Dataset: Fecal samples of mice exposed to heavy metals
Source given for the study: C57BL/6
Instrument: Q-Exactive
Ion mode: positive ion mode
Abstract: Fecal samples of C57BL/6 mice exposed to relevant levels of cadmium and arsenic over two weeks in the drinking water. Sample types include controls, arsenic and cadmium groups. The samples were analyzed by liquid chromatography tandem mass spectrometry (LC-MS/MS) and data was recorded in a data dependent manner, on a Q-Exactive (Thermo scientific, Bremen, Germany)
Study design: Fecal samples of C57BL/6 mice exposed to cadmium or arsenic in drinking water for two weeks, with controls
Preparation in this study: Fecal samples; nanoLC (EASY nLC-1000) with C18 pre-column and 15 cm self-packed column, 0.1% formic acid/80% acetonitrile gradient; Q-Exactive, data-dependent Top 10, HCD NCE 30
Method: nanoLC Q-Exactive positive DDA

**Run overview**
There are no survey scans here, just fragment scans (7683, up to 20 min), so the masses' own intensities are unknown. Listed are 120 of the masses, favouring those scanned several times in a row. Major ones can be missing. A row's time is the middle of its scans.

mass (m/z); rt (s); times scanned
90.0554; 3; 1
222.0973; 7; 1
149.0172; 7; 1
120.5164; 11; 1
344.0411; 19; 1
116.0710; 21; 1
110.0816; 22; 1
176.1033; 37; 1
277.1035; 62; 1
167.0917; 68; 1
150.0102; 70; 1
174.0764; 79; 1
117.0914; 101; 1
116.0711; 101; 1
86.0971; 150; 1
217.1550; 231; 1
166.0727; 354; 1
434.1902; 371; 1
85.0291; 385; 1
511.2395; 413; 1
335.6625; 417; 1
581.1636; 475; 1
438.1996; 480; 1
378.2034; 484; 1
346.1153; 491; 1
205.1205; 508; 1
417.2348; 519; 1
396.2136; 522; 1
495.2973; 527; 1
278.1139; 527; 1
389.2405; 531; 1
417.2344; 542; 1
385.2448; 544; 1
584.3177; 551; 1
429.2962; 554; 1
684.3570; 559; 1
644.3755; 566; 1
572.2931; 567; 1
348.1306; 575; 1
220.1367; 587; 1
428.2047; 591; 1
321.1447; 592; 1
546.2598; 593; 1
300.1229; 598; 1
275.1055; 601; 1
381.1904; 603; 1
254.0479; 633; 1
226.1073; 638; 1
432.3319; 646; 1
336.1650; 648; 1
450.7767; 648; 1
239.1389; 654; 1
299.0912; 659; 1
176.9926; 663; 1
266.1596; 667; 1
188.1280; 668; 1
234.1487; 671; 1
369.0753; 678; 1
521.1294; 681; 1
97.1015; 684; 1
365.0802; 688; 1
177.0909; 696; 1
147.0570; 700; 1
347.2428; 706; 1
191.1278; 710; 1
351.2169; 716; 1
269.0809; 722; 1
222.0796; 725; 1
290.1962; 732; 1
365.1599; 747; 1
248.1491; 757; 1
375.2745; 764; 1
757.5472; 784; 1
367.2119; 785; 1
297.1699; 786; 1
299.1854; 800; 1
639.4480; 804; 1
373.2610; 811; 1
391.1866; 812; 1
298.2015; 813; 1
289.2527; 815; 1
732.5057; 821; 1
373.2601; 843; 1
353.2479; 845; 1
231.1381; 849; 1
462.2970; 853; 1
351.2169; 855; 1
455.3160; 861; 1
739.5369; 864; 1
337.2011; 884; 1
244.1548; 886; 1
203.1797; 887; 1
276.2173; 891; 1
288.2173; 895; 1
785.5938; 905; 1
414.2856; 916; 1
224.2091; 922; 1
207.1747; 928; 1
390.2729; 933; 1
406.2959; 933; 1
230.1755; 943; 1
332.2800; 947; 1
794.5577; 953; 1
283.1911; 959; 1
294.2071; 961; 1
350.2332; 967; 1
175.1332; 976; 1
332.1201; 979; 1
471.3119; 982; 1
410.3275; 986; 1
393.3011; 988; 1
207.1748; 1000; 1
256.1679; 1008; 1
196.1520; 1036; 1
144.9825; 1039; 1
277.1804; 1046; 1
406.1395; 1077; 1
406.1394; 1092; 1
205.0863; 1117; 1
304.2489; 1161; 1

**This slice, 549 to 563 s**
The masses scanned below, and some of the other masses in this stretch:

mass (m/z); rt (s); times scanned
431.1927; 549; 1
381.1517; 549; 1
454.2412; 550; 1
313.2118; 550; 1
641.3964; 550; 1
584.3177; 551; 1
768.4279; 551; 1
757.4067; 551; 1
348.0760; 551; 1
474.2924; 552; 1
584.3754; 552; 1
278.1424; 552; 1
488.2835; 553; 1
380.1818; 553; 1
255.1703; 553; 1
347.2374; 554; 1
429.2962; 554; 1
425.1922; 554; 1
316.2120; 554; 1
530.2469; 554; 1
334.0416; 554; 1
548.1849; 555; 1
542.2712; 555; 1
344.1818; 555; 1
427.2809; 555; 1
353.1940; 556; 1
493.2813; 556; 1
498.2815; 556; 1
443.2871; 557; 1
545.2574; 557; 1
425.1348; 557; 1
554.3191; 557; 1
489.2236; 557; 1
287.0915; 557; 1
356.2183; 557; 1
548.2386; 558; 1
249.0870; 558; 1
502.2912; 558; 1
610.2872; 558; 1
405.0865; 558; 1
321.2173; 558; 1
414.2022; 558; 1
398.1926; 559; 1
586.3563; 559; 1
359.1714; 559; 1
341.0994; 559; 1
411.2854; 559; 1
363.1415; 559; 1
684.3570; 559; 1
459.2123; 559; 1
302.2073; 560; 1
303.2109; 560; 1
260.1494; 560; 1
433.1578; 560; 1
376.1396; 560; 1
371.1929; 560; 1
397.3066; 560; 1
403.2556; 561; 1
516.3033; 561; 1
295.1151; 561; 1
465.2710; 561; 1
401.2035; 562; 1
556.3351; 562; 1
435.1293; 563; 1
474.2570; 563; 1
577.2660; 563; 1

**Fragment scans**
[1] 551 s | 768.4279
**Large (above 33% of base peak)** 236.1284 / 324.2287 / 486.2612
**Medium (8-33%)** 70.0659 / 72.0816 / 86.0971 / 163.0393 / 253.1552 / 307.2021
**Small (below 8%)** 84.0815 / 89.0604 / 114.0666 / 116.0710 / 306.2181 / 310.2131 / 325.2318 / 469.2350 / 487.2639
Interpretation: Low-mass fragments fit 116.0710 C5H10NO2+, 86.0971 C5H12N+, 84.0815 C5H10N+, 72.0816 C4H10N+, 70.0659 C4H8N+.

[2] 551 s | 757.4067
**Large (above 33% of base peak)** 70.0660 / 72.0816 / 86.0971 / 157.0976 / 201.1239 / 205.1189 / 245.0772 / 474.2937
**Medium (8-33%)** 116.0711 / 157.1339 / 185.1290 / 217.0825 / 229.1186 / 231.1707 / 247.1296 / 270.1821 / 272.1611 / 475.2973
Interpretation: Low-mass fragments fit 116.0711 C5H10NO2+, 86.0971 C5H12N+, 72.0816 C4H10N+, 70.0660 C4H8N+. Often a marker: 86.0971 (leucine or isoleucine immonium), 70.0660 (proline immonium); isomers are possible.

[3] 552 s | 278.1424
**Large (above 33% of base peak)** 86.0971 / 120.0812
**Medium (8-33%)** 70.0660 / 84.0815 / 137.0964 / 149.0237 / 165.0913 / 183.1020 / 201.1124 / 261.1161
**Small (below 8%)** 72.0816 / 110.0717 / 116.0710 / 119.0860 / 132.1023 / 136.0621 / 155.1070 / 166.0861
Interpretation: Best ion formula, uncertain: C12H24NO4S+. (p = 0.78).
Peak formulas, by exact mass:
261.1161 = C12H21O4S+ (NH3 lost)
201.1124 = C10H17O4+ (C2H7NS lost)
183.1020 = C10H15O3+
165.0913 = C10H13O2+
137.0964 = C9H13O+

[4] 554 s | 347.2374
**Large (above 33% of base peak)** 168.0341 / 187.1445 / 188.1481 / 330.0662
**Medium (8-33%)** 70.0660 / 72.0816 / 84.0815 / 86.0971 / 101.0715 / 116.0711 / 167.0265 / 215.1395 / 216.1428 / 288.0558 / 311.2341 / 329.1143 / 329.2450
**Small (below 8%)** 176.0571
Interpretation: The ion is C16H32N3O5+. What was isolated is the M+1 isotope of that ion.

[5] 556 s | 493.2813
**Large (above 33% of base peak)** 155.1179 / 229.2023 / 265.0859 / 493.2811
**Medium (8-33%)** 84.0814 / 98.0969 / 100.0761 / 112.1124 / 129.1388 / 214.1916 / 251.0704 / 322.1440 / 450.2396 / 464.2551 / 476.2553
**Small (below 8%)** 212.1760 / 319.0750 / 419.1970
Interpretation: [M+H]+ of C28H36N4O4; a weak lead is O=C1C2c3cc(ccc3OC2c2ccc(O)cc2)C2CC(O)=NCCCN1CCCCNCCCN2 or something close to it. (p = 0.52).
Possible structures for C28H36N4O4 [M+H]+ (probability):
O=C1C2c3cc(ccc3OC2c2ccc(O)cc2)C2CC(O)=NCCCN1CCCCNCCCN2 (35%)
O=C1CC2NCCCNCCCCN(CCCN1)C(=O)C=Cc1ccc(O)c(c1)Oc1ccc2cc1 (12%)
O=C1CC2NCCCNCCCCN(CCCN1)C(=O)C1c3c(cccc32)OC1c1ccc(O)cc1 (11%)
O=C1CC2NCCCCNCCCN(CCCN1)C(=O)C1c3cc2ccc3OC1c1ccc(O)cc1 (6%)
not listed (36%)
Peak formulas, by exact mass:
493.2811 = C28H37N4O4+ precursor
476.2553 = C28H34N3O4+ (NH3 lost)
464.2551 = C27H34N3O4+ (CH3N lost)
450.2396 = C26H32N3O4+ (C2H5N lost)
419.1970 = C25H27N2O4+ (C3H10N2 lost)
251.0704 = C16H11O3+
229.2023 = C11H25N4O+
214.1916 = C11H24N3O+
212.1760 = C11H22N3O+
155.1179 = C8H15N2O+
129.1388 = C7H17N2+
112.1124 = C7H14N+
100.0761 = C5H10NO+
98.0969 = C6H12N+
84.0814 = C5H10N+

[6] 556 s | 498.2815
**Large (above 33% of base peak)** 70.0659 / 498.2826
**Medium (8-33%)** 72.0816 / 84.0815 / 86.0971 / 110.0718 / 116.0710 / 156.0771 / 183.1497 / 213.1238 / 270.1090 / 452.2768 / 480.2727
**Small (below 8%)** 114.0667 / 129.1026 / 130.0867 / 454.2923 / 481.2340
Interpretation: Best ion formula, uncertain: C24H40N3O8+. This scan alone may not settle the call. (p = 0.76).
Peak formulas, by exact mass:
498.2826 = C24H40N3O8+ precursor
480.2727 = C24H38N3O7+ (H2O lost)
454.2923 = C23H40N3O6+ (CO2 lost)
452.2768 = C23H38N3O6+ (CH2O2 lost)
270.1090 = C11H16N3O5+
213.1238 = C10H17N2O3+
183.1497 = C10H19N2O+
156.0771 = C6H10N3O2+
130.0867 = C6H12NO2+
129.1026 = C6H13N2O+
116.0710 = C5H10NO2+
114.0667 = C4H8N3O+
110.0718 = C5H8N3+
86.0971 = C5H12N+
84.0815 = C5H10N+
72.0816 = C4H10N+
70.0659 = C4H8N+

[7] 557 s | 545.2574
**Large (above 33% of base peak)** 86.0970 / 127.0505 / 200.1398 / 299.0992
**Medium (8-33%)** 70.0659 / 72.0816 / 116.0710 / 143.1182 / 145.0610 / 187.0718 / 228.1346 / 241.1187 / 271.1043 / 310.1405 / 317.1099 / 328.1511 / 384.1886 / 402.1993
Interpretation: Likely formula C22H36N6O10 ([M+H]+, ion C22H37N6O10+). This scan alone may not settle the call. (p = 0.88).
Peak formulas, by exact mass:
402.1993 = C16H28N5O7+
328.1511 = C14H22N3O6+
317.1099 = C11H17N4O7+
310.1405 = C14H20N3O5+
241.1187 = C11H17N2O4+
228.1346 = C10H18N3O3+
200.1398 = C9H18N3O2+
187.0718 = C7H11N2O4+
145.0610 = C5H9N2O3+
143.1182 = C7H15N2O+
127.0505 = C5H7N2O2+
116.0710 = C5H10NO2+
86.0970 = C5H12N+
72.0816 = C4H10N+
70.0659 = C4H8N+

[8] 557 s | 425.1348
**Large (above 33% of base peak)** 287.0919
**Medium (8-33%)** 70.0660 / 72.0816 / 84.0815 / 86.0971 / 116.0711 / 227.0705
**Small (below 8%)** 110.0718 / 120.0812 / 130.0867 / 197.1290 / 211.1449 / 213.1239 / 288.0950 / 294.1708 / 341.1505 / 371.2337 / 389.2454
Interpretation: Formula candidates: C22H21N2O7+ 0.58. If right, neutral C22H20N2O7, [M+H]+. Assuming C22H21N2O7+: fragments: 287.0919 C16H15O5+, 227.0705 C14H11O3+, 116.0711 C5H10NO2+, 86.0971 C5H12N+, 84.0815 C5H10N+, 72.0816 C4H10N+, 70.0660 C4H8N+.

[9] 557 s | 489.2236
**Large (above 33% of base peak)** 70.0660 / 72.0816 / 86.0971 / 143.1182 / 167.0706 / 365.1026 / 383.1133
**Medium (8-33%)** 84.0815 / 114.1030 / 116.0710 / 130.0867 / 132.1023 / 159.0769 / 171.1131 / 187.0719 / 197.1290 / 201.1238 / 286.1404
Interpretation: Low-mass fragments fit 159.0769 C6H11N2O3+, 116.0710 C5H10NO2+, 114.1030 C5H12N3+, 86.0971 C5H12N+, 84.0815 C5H10N+, 72.0816 C4H10N+, 70.0660 C4H8N+. Often a marker: 86.0971 (leucine or isoleucine immonium), 84.0815 (lysine or pipecolate immonium), 70.0660 (proline immonium); isomers are possible.

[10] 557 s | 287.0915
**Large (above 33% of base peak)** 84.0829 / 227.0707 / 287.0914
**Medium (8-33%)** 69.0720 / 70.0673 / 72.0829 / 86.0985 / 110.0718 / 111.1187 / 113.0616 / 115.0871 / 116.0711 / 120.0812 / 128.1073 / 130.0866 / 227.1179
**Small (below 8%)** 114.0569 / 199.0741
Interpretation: Losses from the precursor: C2H4O2 to 227.0707. Low-mass fragments fit 120.0812 C8H10N+, 116.0711 C5H10NO2+, 115.0871 C5H11N2O+, 110.0718 C5H8N3+.

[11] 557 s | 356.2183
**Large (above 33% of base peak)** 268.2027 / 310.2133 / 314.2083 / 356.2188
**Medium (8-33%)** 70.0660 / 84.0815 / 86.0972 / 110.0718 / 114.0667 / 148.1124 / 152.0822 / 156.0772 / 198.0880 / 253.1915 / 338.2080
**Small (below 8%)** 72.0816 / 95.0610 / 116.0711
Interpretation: Tentatively N(alpha)-acetyl-N(tele)-(1,4-dihydroxynonan-3-yl)-histidine, CCCCCC(O)C(CCO)n1cnc(CC(NC(C)=O)C(=O)O)c1 (C17H29N3O5, [M+H]+). (p = 0.56).
Possible structures for C17H29N3O5 [M+H]+ (probability):
N(alpha)-acetyl-N(tele)-(1,4-dihydroxynonan-3-yl)-histidine, CCCCCC(O)C(CCO)n1cnc(CC(NC(C)=O)C(=O)O)c1 (56%)
not listed (44%)
Peak formulas, by exact mass:
356.2188 = C17H30N3O5+ precursor
338.2080 = C17H28N3O4+ (H2O lost)
314.2083 = C15H28N3O4+ (C2H2O lost)
310.2133 = C16H28N3O3+ (CH2O2 lost)
268.2027 = C14H26N3O2+ (C3H4O3 lost)
253.1915 = C14H25N2O2+
198.0880 = C8H12N3O3+
156.0772 = C6H10N3O2+
152.0822 = C7H10N3O+
148.1124 = C10H14N+
116.0711 = C5H10NO2+
114.0667 = C4H8N3O+
110.0718 = C5H8N3+
95.0610 = C5H7N2+
86.0972 = C5H12N+
84.0815 = C5H10N+
72.0816 = C4H10N+
70.0660 = C4H8N+

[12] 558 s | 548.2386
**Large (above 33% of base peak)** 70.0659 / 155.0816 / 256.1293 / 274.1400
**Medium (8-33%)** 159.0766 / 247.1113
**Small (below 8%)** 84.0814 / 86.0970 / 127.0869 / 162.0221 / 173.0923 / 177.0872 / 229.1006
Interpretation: Best ion formula, uncertain: C22H38N5O9S+. (p = 0.77).
Peak formulas, by exact mass:
177.0872 = C6H13N2O4+
159.0766 = C6H11N2O3+
155.0816 = C7H11N2O2+
127.0869 = C6H11N2O+
86.0970 = C5H12N+
70.0659 = C4H8N+

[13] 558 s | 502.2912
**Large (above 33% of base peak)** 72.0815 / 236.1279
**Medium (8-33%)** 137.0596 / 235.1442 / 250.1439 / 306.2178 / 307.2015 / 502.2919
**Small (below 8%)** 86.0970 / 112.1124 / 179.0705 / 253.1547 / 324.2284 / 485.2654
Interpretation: Likely formula C27H39N3O6 ([M+H]+, ion C27H40N3O6+).

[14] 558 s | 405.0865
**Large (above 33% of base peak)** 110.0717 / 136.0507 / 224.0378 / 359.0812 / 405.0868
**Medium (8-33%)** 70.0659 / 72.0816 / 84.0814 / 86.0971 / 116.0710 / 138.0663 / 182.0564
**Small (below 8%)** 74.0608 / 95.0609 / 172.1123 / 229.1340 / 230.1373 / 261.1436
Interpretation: Losses from the precursor: CH2O2 to 359.0812. Formula candidates: C17H17N4O6S+ 0.51; C20H14ClN6O2+ 0.15. If right, neutral C17H16N4O6S, [M+H]+. Assuming C17H17N4O6S+: fragment formulas: 359.0812 C16H15N4O4S+, 229.1340 C14H17N2O+, 182.0564 C7H8N3O3+, 172.1123 C12H14N+, 138.0663 C6H8N3O+, 136.0507 C6H6N3O+, 116.0710 C5H10NO2+, 110.0717 C5H8N3+, 95.0609 C5H7N2+, 84.0814 C5H10N+, 74.0608 C3H8NO+, 72.0816 C4H10N+, 70.0659 C4H8N+.

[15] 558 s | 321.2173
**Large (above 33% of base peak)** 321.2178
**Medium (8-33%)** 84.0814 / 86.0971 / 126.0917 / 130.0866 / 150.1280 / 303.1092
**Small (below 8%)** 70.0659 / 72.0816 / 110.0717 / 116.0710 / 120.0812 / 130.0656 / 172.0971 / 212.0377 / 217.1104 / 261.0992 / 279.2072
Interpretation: Losses from the precursor: C2H2O to 279.2072. Formula candidates: C18H29N2O3+ 0.50. If right, neutral C18H28N2O3, [M+H]+. Assuming C18H29N2O3+: assigned product ions: 279.2072 C16H27N2O2+, 172.0971 C8H14NO3+, 150.1280 C10H16N+, 130.0866 C6H12NO2+, 130.0656 C9H8N+, 126.0917 C7H12NO+, 120.0812 C8H10N+, 116.0710 C5H10NO2+, 86.0971 C5H12N+, 84.0814 C5H10N+, 72.0816 C4H10N+, 70.0659 C4H8N+.

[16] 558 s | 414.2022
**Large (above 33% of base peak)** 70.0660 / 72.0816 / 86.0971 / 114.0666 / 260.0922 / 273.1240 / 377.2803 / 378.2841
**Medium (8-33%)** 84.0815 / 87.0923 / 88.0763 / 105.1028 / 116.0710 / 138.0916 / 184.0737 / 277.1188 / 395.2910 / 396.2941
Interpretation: Low-mass fragments fit 116.0710 C5H10NO2+, 114.0666 C4H8N3O+, 105.1028 C4H13N2O+, 88.0763 C4H10NO+, 87.0923 C4H11N2+, 86.0971 C5H12N+, 84.0815 C5H10N+, 72.0816 C4H10N+, 70.0660 C4H8N+. Often a marker: 84.0815 (lysine or pipecolate immonium), 70.0660 (proline immonium); isomers are possible. Formula candidates: C22H28N3O5+ 0.22.

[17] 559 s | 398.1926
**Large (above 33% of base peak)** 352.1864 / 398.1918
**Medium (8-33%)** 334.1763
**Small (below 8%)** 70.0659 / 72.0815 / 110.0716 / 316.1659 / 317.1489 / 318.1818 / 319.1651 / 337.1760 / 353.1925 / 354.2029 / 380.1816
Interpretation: Best ion formula, uncertain: C18H28N3O7+. (p = 0.64).
Peak formulas, by exact mass:
398.1918 = C18H28N3O7+ precursor
352.1864 = C17H26N3O5+ (CH2O2 lost)
337.1760 = C17H25N2O5+ (CH3NO2 lost)
334.1763 = C17H24N3O4+ (CH2O2 + H2O lost)
316.1659 = C17H22N3O3+
110.0716 = C5H8N3+
72.0815 = C4H10N+

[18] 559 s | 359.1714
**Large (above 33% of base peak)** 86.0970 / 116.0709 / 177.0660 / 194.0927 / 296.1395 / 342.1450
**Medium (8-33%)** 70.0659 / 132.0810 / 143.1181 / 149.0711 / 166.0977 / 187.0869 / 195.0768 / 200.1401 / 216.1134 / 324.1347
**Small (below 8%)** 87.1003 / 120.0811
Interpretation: Best ion formula, uncertain: C18H23N4O4+. (p = 0.63).
Peak formulas, by exact mass:
342.1450 = C18H20N3O4+ (NH3 lost)
324.1347 = C18H18N3O3+ (H2O + NH3 lost)
296.1395 = C17H18N3O2+ (CH5NO2 lost)
216.1134 = C12H14N3O+
200.1401 = C9H18N3O2+
195.0768 = C9H11N2O3+
194.0927 = C9H12N3O2+
187.0869 = C11H11N2O+
177.0660 = C9H9N2O2+
166.0977 = C8H12N3O+
149.0711 = C8H9N2O+
143.1181 = C7H15N2O+
132.0810 = C9H10N+
120.0811 = C8H10N+
116.0709 = C5H10NO2+
86.0970 = C5H12N+
70.0659 = C4H8N+

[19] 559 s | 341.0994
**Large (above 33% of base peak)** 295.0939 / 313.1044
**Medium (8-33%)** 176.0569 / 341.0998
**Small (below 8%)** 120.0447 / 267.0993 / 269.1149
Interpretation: Tentatively Nc1nc2ncc(CN(C=O)c3ccc(C(=O)O)cc3)nc2c(=O)[nH]1 (C15H12N6O4, [M+H]+). (p = 0.56).
Possible structures for C15H12N6O4 [M+H]+ (probability):
Nc1nc2ncc(CN(C=O)c3ccc(C(=O)O)cc3)nc2c(=O)[nH]1 (56%)
Nc1nc2ncc(CNc3ccc(C(=O)C(=O)O)cc3)nc2c(=O)[nH]1 (5%)
not listed (39%)
Peak formulas, by exact mass:
341.0998 = C15H13N6O4+ precursor
313.1044 = C14H13N6O3+ (CO lost)
295.0939 = C14H11N6O2+ (CH2O2 lost)
269.1149 = C13H13N6O+ (C2O3 lost)
267.0993 = C13H11N6O+ (C2H2O3 lost)
176.0569 = C7H6N5O+
120.0447 = C7H6NO+

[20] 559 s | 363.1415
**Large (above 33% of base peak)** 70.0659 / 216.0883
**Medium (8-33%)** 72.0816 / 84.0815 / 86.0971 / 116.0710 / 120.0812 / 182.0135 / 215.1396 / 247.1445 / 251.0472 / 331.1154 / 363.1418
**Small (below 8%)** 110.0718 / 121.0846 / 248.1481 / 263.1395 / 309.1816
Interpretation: Losses from the precursor: CH4O to 331.1154. Low-mass fragments fit 120.0812 C8H10N+, 116.0710 C5H10NO2+, 86.0971 C5H12N+, 84.0815 C5H10N+, 72.0816 C4H10N+, 70.0659 C4H8N+. Often a marker: 120.0812 (phenylalanine immonium), 70.0659 (proline immonium); isomers are possible.

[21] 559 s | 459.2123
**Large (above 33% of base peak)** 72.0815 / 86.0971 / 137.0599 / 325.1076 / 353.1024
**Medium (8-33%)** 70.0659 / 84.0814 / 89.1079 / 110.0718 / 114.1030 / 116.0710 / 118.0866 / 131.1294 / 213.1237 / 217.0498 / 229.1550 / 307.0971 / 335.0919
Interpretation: Low-mass fragments fit 131.1294 C5H15N4+, 118.0866 C5H12NO2+, 116.0710 C5H10NO2+, 114.1030 C5H12N3+, 110.0718 C5H8N3+, 89.1079 C4H13N2+, 86.0971 C5H12N+, 84.0814 C5H10N+, 72.0815 C4H10N+, 70.0659 C4H8N+. Often a marker: 86.0971 (leucine or isoleucine immonium), 70.0659 (proline immonium); isomers are possible.

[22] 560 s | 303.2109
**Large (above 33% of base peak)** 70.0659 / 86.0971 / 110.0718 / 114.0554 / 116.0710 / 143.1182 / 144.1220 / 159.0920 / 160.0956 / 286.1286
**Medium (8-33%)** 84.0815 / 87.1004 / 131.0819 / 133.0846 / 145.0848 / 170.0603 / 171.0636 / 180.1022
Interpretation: Low-mass fragments fit 131.0819 C5H11N2O2+, 116.0710 C5H10NO2+, 114.0554 C5H8NO2+, 86.0971 C5H12N+, 84.0815 C5H10N+, 70.0659 C4H8N+. Often a marker: 86.0971 (leucine or isoleucine immonium), 84.0815 (lysine or pipecolate immonium), 70.0659 (proline immonium); isomers are possible.

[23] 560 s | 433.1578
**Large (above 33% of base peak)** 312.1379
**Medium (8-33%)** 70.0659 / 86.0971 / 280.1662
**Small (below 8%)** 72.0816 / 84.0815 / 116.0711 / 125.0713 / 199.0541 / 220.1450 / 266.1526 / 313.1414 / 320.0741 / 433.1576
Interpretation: Low-mass fragments fit 86.0971 C5H12N+, 70.0659 C4H8N+.

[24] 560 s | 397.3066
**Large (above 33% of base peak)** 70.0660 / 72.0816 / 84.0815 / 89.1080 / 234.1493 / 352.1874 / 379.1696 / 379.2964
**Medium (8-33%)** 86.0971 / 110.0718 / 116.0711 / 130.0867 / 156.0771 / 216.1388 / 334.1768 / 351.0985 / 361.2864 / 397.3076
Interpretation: Likely formula C22H40N2O4 ([M+H]+, ion C22H41N2O4+). (p = 0.80).
Peak formulas, by exact mass:
397.3076 = C22H41N2O4+ precursor
379.2964 = C22H39N2O3+ (H2O lost)
361.2864 = C22H37N2O2+ (2 H2O lost)
216.1388 = C14H18NO+
130.0867 = C6H12NO2+
116.0711 = C5H10NO2+
89.1080 = C4H13N2+
86.0971 = C5H12N+
84.0815 = C5H10N+
72.0816 = C4H10N+
70.0660 = C4H8N+

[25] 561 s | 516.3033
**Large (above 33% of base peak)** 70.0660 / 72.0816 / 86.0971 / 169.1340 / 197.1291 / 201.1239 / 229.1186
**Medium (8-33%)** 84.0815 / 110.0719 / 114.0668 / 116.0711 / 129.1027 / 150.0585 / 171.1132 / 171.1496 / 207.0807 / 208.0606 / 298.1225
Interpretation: Likely formula C23H41N5O8 ([M+H]+, ion C23H42N5O8+). This scan alone may not settle the call. (p = 0.93).
Peak formulas, by exact mass:
229.1186 = C10H17N2O4+
208.0606 = C10H10NO4+
207.0807 = C15H11O+
201.1239 = C9H17N2O3+
197.1291 = C10H17N2O2+
171.1496 = C9H19N2O+
171.1132 = C8H15N2O2+
169.1340 = C9H17N2O+
129.1027 = C6H13N2O+
116.0711 = C5H10NO2+
114.0668 = C4H8N3O+
110.0719 = C5H8N3+
86.0971 = C5H12N+
84.0815 = C5H10N+
72.0816 = C4H10N+
70.0660 = C4H8N+

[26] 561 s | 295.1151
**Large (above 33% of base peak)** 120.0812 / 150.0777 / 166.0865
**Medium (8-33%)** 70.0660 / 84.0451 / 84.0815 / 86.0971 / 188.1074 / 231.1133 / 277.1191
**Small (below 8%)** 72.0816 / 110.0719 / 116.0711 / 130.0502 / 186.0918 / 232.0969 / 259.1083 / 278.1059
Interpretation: Low-mass fragments fit 130.0502 C5H8NO3+, 120.0812 C8H10N+, 116.0711 C5H10NO2+, 86.0971 C5H12N+, 84.0815 C5H10N+, 84.0451 C4H6NO+, 70.0660 C4H8N+. Often a marker: 120.0812 (phenylalanine immonium), 84.0815 (lysine or pipecolate immonium); isomers are possible.

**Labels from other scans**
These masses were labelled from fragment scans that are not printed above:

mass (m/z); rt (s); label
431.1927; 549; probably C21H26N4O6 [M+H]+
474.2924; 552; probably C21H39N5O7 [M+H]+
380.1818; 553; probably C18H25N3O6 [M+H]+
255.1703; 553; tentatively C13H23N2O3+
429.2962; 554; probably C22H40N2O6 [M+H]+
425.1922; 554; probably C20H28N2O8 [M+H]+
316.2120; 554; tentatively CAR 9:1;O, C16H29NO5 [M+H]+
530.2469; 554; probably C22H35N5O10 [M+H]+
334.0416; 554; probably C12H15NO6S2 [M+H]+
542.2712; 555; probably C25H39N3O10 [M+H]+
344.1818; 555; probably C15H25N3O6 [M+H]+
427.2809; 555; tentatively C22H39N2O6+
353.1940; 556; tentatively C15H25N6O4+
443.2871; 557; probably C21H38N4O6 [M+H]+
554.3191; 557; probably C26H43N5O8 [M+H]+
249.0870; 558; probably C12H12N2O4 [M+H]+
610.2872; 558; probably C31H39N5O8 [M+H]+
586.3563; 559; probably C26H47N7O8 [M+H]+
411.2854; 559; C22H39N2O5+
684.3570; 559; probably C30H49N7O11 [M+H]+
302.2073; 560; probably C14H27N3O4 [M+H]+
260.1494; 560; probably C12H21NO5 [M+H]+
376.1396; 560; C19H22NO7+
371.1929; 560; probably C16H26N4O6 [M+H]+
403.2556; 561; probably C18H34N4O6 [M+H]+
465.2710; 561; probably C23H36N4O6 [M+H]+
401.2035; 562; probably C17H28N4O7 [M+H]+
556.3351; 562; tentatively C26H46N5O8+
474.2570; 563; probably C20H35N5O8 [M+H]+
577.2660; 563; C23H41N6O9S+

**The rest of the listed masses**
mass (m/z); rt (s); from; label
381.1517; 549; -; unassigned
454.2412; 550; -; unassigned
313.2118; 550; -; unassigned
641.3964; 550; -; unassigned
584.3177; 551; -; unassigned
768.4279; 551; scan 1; unassigned
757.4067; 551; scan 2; unassigned
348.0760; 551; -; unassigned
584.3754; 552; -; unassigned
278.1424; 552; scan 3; tentatively C12H24NO4S+
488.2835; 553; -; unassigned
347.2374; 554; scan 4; perhaps an isotope peak of C16H32N3O5+
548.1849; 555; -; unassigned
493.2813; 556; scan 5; tentatively O=C1C2c3cc(ccc3OC2c2ccc(O)cc2)C2CC(O)=NCCCN1CCCCNCCCN2 or an isomer, C28H36N4O4 [M+H]+
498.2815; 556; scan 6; tentatively C24H40N3O8+
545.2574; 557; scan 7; probably C22H36N6O10 [M+H]+
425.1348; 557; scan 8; unassigned
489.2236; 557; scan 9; unassigned
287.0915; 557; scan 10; unassigned
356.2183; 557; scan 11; tentatively N(alpha)-acetyl-N(tele)-(1,4-dihydroxynonan-3-yl)-histidine, C17H29N3O5 [M+H]+
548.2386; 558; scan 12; tentatively C22H38N5O9S+
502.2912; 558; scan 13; probably C27H39N3O6 [M+H]+
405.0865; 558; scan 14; unassigned
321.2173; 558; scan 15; unassigned
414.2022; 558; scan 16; unassigned
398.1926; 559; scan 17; tentatively C18H28N3O7+
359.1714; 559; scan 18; tentatively C18H23N4O4+
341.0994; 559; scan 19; tentatively Nc1nc2ncc(CN(C=O)c3ccc(C(=O)O)cc3)nc2c(=O)[nH]1, C15H12N6O4 [M+H]+
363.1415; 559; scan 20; unassigned
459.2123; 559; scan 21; unassigned
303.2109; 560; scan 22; unassigned
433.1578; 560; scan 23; unassigned
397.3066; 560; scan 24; probably C22H40N2O4 [M+H]+
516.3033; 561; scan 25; probably C23H41N5O8 [M+H]+
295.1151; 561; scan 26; unassigned
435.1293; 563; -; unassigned